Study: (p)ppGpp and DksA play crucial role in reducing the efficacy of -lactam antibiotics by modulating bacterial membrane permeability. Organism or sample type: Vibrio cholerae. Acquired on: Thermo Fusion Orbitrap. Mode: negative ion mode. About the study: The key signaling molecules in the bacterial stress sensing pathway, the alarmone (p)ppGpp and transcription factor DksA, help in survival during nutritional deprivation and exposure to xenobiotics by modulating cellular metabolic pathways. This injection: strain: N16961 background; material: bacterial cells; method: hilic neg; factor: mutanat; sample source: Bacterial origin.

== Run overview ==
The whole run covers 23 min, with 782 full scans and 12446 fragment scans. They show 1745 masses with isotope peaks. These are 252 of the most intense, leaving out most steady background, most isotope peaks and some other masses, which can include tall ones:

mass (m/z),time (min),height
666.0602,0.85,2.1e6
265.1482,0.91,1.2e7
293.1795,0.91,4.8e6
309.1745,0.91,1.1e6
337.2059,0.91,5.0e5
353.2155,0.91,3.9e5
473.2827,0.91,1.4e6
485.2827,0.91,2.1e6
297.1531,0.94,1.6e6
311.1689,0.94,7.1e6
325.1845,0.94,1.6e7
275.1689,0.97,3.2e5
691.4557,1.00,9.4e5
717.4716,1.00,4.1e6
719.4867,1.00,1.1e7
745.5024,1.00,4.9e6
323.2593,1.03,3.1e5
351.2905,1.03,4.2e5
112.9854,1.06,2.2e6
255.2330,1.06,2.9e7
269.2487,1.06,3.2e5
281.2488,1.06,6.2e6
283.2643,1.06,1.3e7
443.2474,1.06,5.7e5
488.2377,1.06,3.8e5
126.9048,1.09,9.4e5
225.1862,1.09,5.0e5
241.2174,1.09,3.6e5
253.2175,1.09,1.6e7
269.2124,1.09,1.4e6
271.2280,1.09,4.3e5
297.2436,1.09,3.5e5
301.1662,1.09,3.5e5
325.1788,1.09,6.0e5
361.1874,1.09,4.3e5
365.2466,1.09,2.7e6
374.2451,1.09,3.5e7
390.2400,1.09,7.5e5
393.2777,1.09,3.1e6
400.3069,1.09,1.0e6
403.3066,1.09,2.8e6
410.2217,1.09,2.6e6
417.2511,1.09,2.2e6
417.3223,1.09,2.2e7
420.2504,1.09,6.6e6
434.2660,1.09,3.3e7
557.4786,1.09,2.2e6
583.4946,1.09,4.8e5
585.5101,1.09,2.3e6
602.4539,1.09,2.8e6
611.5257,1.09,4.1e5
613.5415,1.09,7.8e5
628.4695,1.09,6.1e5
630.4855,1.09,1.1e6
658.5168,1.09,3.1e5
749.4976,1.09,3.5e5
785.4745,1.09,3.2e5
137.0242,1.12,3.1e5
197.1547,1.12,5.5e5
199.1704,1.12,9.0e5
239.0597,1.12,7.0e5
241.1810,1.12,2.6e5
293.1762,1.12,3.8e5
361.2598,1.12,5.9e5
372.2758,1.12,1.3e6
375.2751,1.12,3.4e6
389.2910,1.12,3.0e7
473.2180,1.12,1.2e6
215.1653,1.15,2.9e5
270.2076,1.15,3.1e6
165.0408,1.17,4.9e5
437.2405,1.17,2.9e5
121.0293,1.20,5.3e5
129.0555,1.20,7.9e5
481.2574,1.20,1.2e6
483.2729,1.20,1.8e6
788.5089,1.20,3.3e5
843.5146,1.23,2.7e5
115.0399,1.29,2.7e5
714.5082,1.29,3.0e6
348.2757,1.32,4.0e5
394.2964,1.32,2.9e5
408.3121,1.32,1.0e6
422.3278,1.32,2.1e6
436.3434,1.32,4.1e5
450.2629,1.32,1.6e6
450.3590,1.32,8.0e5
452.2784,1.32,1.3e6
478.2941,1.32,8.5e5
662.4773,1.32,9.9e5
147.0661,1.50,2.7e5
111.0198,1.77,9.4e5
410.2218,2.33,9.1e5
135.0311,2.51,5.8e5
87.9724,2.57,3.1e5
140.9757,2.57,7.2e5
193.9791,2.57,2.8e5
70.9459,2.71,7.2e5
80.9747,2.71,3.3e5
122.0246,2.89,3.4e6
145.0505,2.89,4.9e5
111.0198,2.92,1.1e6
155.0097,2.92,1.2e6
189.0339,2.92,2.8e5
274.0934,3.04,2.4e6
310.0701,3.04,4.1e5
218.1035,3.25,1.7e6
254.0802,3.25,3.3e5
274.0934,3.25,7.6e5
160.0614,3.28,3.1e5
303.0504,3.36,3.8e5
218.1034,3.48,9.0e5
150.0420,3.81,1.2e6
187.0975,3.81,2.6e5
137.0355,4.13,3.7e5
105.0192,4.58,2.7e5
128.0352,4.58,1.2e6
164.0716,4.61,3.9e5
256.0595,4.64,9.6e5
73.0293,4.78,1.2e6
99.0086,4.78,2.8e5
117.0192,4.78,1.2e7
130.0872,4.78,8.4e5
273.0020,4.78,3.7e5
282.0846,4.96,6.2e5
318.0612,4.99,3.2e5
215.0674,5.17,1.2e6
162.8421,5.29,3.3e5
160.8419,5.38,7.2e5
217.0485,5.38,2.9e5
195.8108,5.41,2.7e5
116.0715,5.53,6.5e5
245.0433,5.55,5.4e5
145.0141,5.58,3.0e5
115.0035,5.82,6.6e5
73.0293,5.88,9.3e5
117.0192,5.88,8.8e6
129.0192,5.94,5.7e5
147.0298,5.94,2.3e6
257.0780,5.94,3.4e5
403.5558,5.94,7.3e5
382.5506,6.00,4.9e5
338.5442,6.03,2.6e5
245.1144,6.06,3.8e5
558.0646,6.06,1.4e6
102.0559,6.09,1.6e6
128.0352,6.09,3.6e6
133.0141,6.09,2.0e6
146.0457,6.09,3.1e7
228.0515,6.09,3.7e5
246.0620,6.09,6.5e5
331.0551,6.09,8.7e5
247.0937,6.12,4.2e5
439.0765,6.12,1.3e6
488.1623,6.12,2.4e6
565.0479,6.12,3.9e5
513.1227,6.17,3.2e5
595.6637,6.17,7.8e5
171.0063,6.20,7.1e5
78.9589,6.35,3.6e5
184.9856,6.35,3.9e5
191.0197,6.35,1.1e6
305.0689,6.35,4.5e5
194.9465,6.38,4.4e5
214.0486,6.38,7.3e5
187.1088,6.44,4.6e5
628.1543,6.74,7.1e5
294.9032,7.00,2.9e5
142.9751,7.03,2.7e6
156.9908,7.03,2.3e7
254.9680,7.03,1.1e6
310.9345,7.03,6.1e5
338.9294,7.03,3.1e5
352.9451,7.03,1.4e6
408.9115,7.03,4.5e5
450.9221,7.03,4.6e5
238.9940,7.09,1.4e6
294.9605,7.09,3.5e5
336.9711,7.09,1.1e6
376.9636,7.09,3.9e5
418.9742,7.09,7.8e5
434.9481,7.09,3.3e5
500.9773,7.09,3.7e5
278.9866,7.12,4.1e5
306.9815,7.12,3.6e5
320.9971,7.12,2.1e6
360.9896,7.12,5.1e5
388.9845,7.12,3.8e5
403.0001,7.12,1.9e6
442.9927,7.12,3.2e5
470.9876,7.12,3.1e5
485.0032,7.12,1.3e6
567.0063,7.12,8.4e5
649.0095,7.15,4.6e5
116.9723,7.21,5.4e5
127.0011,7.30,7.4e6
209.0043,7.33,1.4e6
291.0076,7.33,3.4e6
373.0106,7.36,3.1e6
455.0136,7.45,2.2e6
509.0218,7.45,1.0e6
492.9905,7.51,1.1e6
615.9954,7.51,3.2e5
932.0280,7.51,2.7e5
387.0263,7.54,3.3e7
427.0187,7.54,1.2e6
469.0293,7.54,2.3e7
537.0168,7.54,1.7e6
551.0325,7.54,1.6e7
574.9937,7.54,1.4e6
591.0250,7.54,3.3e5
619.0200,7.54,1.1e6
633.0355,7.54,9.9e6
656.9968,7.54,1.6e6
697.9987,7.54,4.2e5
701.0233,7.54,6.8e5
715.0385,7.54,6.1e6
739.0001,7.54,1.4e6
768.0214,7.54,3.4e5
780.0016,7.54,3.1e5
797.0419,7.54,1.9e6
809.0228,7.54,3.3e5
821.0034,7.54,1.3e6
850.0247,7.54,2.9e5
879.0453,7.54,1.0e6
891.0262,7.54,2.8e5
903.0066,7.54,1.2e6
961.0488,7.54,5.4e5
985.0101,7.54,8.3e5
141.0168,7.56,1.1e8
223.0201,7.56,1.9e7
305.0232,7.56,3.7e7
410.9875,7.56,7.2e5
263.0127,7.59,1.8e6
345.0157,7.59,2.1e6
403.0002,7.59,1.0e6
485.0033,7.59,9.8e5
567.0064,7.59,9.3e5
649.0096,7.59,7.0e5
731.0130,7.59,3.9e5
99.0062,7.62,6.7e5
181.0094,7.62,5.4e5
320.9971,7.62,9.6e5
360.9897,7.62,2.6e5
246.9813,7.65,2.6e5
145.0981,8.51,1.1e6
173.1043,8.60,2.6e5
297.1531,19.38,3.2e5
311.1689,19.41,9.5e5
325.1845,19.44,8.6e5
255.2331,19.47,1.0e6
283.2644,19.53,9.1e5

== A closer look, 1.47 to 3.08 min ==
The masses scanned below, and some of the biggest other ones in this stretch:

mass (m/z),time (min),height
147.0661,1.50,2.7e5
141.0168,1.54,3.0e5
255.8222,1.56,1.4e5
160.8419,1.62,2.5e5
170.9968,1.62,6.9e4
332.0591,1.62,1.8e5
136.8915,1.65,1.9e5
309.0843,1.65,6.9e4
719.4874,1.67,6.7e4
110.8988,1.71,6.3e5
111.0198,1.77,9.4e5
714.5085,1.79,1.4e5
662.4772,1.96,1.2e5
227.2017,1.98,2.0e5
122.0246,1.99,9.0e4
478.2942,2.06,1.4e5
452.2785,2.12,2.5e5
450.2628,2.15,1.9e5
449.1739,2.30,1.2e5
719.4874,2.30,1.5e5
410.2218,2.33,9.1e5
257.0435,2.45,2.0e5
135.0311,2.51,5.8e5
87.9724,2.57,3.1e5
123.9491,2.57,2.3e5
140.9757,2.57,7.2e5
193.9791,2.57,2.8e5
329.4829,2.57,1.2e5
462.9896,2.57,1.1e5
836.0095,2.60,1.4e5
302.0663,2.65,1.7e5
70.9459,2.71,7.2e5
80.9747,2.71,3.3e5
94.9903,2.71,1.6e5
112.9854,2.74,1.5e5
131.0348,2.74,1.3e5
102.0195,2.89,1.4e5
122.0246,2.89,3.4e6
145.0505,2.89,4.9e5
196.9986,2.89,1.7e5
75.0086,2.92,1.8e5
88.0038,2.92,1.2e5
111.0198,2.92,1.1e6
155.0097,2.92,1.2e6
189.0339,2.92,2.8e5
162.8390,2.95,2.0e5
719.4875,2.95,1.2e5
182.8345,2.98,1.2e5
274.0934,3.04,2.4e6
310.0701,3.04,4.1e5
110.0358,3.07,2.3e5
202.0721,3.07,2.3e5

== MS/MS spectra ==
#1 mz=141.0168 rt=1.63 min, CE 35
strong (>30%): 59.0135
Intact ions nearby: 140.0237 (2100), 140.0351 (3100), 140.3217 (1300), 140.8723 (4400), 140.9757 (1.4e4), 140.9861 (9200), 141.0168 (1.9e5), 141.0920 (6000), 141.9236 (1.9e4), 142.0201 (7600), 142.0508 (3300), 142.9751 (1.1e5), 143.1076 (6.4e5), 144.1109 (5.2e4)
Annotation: Formula only (level 4): C4H5F3O2, [M-H]-.

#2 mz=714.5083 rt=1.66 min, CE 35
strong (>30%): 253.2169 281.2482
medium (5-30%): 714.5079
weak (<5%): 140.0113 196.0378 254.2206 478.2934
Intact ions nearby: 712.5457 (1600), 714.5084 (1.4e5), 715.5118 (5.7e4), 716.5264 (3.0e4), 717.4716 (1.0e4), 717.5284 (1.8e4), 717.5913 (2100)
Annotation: Level 3: PE 16:1_18:1 | C39H74NO8P | [M-H]-.

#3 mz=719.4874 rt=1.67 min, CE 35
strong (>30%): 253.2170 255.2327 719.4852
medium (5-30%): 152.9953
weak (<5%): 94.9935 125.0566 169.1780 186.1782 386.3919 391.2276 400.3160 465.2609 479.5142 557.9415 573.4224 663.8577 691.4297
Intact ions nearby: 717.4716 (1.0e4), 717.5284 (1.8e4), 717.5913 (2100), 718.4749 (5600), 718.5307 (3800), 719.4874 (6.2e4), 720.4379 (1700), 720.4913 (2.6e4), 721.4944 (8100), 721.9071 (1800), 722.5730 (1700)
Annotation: The fragments point to phosphatidylglycerol (or its isomer BMP): PG 16:0_16:1, C38H73O10P, [M-H]-.

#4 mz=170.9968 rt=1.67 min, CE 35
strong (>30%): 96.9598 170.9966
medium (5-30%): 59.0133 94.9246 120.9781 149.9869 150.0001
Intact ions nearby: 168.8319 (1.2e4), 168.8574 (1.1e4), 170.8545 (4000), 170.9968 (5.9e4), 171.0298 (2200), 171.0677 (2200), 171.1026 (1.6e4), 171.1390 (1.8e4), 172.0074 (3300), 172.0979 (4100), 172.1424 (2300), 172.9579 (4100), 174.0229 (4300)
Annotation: Formula candidates: C3H7O6S- 0.53. The first would be C3H8O6S as [M-H]-. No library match.

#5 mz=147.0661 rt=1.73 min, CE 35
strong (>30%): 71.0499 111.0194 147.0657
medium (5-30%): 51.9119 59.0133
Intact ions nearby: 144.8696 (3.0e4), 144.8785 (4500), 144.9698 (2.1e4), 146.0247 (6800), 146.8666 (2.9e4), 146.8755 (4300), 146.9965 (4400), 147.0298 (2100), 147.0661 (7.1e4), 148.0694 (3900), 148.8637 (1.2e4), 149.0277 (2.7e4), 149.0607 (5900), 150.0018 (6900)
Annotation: The ion is C6H11O4-.

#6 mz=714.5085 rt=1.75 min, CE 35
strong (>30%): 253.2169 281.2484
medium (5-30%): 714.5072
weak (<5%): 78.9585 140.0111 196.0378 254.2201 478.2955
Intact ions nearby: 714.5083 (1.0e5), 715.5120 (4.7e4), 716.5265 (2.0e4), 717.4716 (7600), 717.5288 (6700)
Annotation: Fragments are those of a phosphatidylethanolamine. Mass fits PE 16:1_18:1, C39H74NO8P, as [M-H]-.

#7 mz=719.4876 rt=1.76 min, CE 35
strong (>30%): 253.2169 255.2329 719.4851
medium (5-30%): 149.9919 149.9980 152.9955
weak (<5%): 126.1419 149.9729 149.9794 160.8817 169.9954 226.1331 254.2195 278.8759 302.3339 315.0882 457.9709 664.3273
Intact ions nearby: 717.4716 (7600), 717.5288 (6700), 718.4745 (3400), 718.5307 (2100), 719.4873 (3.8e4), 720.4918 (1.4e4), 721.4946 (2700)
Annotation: Fragments are those of a phosphatidylglycerol (or its isomer BMP). Mass fits PG 16:0_16:1, C38H73O10P, as [M-H]-.

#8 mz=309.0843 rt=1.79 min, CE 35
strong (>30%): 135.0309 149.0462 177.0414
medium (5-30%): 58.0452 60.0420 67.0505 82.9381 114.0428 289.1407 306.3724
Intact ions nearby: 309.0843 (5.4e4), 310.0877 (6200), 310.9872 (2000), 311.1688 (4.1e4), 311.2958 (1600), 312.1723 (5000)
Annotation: Likely formula C12H14N4O6 ([M-H]-, ion C12H13N4O6-).
Ranked candidates for C12H14N4O6 [M-H]-:
  CC(=O)OCC1OC(n2cnc3c(=O)[nH]cnc32)C(O)C1O: 21%
  none of these: 79%

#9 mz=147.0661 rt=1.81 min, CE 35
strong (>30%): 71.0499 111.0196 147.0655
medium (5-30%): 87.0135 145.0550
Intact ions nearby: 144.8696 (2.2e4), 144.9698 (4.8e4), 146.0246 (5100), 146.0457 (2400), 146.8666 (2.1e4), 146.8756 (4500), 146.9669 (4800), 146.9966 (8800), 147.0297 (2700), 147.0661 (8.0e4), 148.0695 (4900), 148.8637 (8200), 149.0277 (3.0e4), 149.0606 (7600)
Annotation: The ion is C6H11O4-.

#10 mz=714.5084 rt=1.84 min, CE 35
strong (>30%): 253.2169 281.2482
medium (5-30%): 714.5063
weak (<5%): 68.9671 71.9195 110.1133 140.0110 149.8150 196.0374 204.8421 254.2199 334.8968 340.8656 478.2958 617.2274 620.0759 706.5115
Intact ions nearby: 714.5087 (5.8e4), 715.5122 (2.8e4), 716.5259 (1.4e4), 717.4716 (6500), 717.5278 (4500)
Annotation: Lipid: PE 16:1_18:1 (C39H74NO8P, [M-H]-). Double-bond positions are not determined.

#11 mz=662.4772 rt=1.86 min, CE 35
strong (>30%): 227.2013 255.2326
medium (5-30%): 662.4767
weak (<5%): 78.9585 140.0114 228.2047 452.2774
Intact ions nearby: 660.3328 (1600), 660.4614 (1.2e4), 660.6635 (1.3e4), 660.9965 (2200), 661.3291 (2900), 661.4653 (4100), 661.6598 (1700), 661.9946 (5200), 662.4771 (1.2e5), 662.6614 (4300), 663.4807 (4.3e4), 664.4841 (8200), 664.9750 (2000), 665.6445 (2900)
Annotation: PE 14:0_16:0, C35H70NO8P, [M-H]-; phosphatidylethanolamine by its class-specific fragments.

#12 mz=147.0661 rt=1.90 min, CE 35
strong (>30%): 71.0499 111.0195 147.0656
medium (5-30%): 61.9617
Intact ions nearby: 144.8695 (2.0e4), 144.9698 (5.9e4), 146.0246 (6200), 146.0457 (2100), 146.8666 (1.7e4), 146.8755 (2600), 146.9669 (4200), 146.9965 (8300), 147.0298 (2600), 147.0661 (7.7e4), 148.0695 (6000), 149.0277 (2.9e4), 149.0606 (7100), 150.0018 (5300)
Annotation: The ion is C6H11O4-.

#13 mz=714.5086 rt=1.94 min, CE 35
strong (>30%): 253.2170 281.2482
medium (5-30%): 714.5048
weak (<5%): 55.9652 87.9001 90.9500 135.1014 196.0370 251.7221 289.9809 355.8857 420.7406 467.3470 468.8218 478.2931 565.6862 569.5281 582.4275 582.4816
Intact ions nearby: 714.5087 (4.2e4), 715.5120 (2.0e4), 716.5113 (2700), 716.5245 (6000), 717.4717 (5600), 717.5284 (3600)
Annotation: Level 3: PE 16:1_18:1 | C39H74NO8P | [M-H]-.

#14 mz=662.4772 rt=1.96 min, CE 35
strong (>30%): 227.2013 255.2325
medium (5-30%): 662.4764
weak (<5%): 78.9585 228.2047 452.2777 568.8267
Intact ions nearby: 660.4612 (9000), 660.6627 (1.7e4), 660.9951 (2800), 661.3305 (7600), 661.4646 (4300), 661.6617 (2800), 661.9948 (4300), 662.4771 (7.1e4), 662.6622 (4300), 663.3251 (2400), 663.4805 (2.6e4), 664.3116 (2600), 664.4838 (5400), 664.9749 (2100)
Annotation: phosphatidylethanolamine; PE 14:0_16:0; C35H70NO8P; [M-H]-.

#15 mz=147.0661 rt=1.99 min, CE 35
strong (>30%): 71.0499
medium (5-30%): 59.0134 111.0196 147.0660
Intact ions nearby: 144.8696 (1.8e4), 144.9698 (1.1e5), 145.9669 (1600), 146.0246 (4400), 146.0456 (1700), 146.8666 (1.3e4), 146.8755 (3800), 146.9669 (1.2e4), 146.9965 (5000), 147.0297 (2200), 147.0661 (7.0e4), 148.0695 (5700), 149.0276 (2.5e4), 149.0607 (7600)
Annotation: The ion is C6H11O4-.

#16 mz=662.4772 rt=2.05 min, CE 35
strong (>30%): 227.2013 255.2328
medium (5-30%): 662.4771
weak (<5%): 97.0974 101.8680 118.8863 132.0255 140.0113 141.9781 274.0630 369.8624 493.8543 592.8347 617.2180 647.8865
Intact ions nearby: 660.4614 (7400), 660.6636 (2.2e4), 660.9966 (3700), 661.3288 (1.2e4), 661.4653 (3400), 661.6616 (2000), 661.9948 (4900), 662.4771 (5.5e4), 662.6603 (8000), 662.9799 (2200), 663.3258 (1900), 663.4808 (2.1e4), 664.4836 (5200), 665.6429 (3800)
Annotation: phosphatidylethanolamine; PE 14:0_16:0; C35H70NO8P; [M-H]-. Branching and the place of the chain on the backbone are not determined.

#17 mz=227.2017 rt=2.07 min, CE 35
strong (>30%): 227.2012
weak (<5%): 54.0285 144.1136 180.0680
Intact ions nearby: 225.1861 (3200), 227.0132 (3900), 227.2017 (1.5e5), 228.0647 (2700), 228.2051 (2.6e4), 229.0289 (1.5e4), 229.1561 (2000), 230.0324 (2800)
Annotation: Best ion formula, uncertain: C14H27O2-. Possibly formed in the source.

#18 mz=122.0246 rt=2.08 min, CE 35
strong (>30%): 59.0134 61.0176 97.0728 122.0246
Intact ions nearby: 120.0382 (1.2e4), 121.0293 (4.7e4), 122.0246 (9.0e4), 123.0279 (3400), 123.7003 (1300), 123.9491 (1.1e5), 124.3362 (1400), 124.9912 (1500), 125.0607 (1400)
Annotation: The ion is C6H4NO2-. A better scan would help confirm this.

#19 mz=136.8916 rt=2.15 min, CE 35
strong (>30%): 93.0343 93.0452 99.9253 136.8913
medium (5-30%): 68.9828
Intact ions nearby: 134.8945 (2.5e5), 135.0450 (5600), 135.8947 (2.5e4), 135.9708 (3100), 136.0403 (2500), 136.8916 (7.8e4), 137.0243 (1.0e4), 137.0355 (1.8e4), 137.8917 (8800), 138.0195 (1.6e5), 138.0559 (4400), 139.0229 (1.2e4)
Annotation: Likely inorganic or metal-containing ion. A better scan would help confirm this.

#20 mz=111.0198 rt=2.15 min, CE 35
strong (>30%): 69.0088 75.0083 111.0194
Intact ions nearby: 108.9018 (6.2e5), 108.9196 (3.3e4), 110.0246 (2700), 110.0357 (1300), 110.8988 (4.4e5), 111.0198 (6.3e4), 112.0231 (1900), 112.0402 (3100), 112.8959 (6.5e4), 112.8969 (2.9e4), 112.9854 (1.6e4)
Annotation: Precursor loses C2H2O to 69.0088. The ion is C4H3N2O2-. A better scan would help confirm this. The spectrum may be mixed.

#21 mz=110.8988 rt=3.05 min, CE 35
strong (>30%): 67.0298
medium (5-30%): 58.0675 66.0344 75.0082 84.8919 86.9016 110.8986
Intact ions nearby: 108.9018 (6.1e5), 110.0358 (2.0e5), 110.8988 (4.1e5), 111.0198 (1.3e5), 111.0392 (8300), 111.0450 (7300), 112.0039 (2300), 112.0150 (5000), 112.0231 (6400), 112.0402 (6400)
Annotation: Likely inorganic or metal-containing ion. A better scan would help confirm this.

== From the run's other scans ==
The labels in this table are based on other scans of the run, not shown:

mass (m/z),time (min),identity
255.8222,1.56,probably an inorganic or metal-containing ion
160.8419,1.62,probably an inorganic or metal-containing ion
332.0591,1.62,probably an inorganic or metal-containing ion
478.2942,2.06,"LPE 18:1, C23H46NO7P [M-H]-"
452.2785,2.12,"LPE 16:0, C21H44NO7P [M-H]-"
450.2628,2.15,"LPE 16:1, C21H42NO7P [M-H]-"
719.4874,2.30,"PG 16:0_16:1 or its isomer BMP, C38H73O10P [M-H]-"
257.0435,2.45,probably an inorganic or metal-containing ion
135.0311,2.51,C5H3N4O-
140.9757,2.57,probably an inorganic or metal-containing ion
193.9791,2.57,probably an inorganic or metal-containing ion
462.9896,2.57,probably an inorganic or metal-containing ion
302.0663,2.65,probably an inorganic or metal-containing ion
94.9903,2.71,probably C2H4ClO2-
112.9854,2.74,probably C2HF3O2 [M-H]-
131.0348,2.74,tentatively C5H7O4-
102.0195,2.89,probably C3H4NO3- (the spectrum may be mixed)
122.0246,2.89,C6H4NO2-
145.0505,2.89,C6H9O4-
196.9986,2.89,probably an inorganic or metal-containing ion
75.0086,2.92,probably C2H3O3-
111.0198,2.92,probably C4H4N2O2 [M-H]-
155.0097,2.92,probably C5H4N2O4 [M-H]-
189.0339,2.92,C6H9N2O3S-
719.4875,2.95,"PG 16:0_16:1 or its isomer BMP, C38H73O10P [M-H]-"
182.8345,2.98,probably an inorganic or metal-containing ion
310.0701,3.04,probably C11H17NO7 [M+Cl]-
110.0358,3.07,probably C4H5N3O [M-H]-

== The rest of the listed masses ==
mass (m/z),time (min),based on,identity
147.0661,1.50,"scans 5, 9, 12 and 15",C6H11O4-
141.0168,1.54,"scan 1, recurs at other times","probably C4H5F3O2 [M-H]- (perhaps background, or a peak's tail)"
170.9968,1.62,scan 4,no label
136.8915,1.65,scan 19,probably an inorganic or metal-containing ion
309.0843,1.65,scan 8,probably C12H14N4O6 [M-H]-
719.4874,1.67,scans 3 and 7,"PG 16:0_16:1 or its isomer BMP, C38H73O10P [M-H]-"
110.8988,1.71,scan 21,probably an inorganic or metal-containing ion
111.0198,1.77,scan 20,probably C4H3N2O2- (the spectrum may be mixed)
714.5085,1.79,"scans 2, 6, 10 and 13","PE 16:1_18:1, C39H74NO8P [M-H]-"
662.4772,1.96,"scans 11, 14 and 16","PE 14:0_16:0, C35H70NO8P [M-H]-"
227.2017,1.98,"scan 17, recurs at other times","tentatively C14H27O2- (perhaps background, or a peak's tail)"
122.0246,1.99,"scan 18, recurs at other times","probably C6H4NO2- (perhaps background, or a peak's tail)"
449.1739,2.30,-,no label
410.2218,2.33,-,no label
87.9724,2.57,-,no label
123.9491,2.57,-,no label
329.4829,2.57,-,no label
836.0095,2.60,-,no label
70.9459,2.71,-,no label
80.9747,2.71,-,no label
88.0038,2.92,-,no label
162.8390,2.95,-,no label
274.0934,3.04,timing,probably [M-H]- of the molecule that gives 310.0701 (C11H17NO7)
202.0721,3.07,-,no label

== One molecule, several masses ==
- At 3.04 min, 2 masses probably come from one molecule, C11H17NO7: 310.0701 [M+Cl]- and 274.0934 [M-H]-.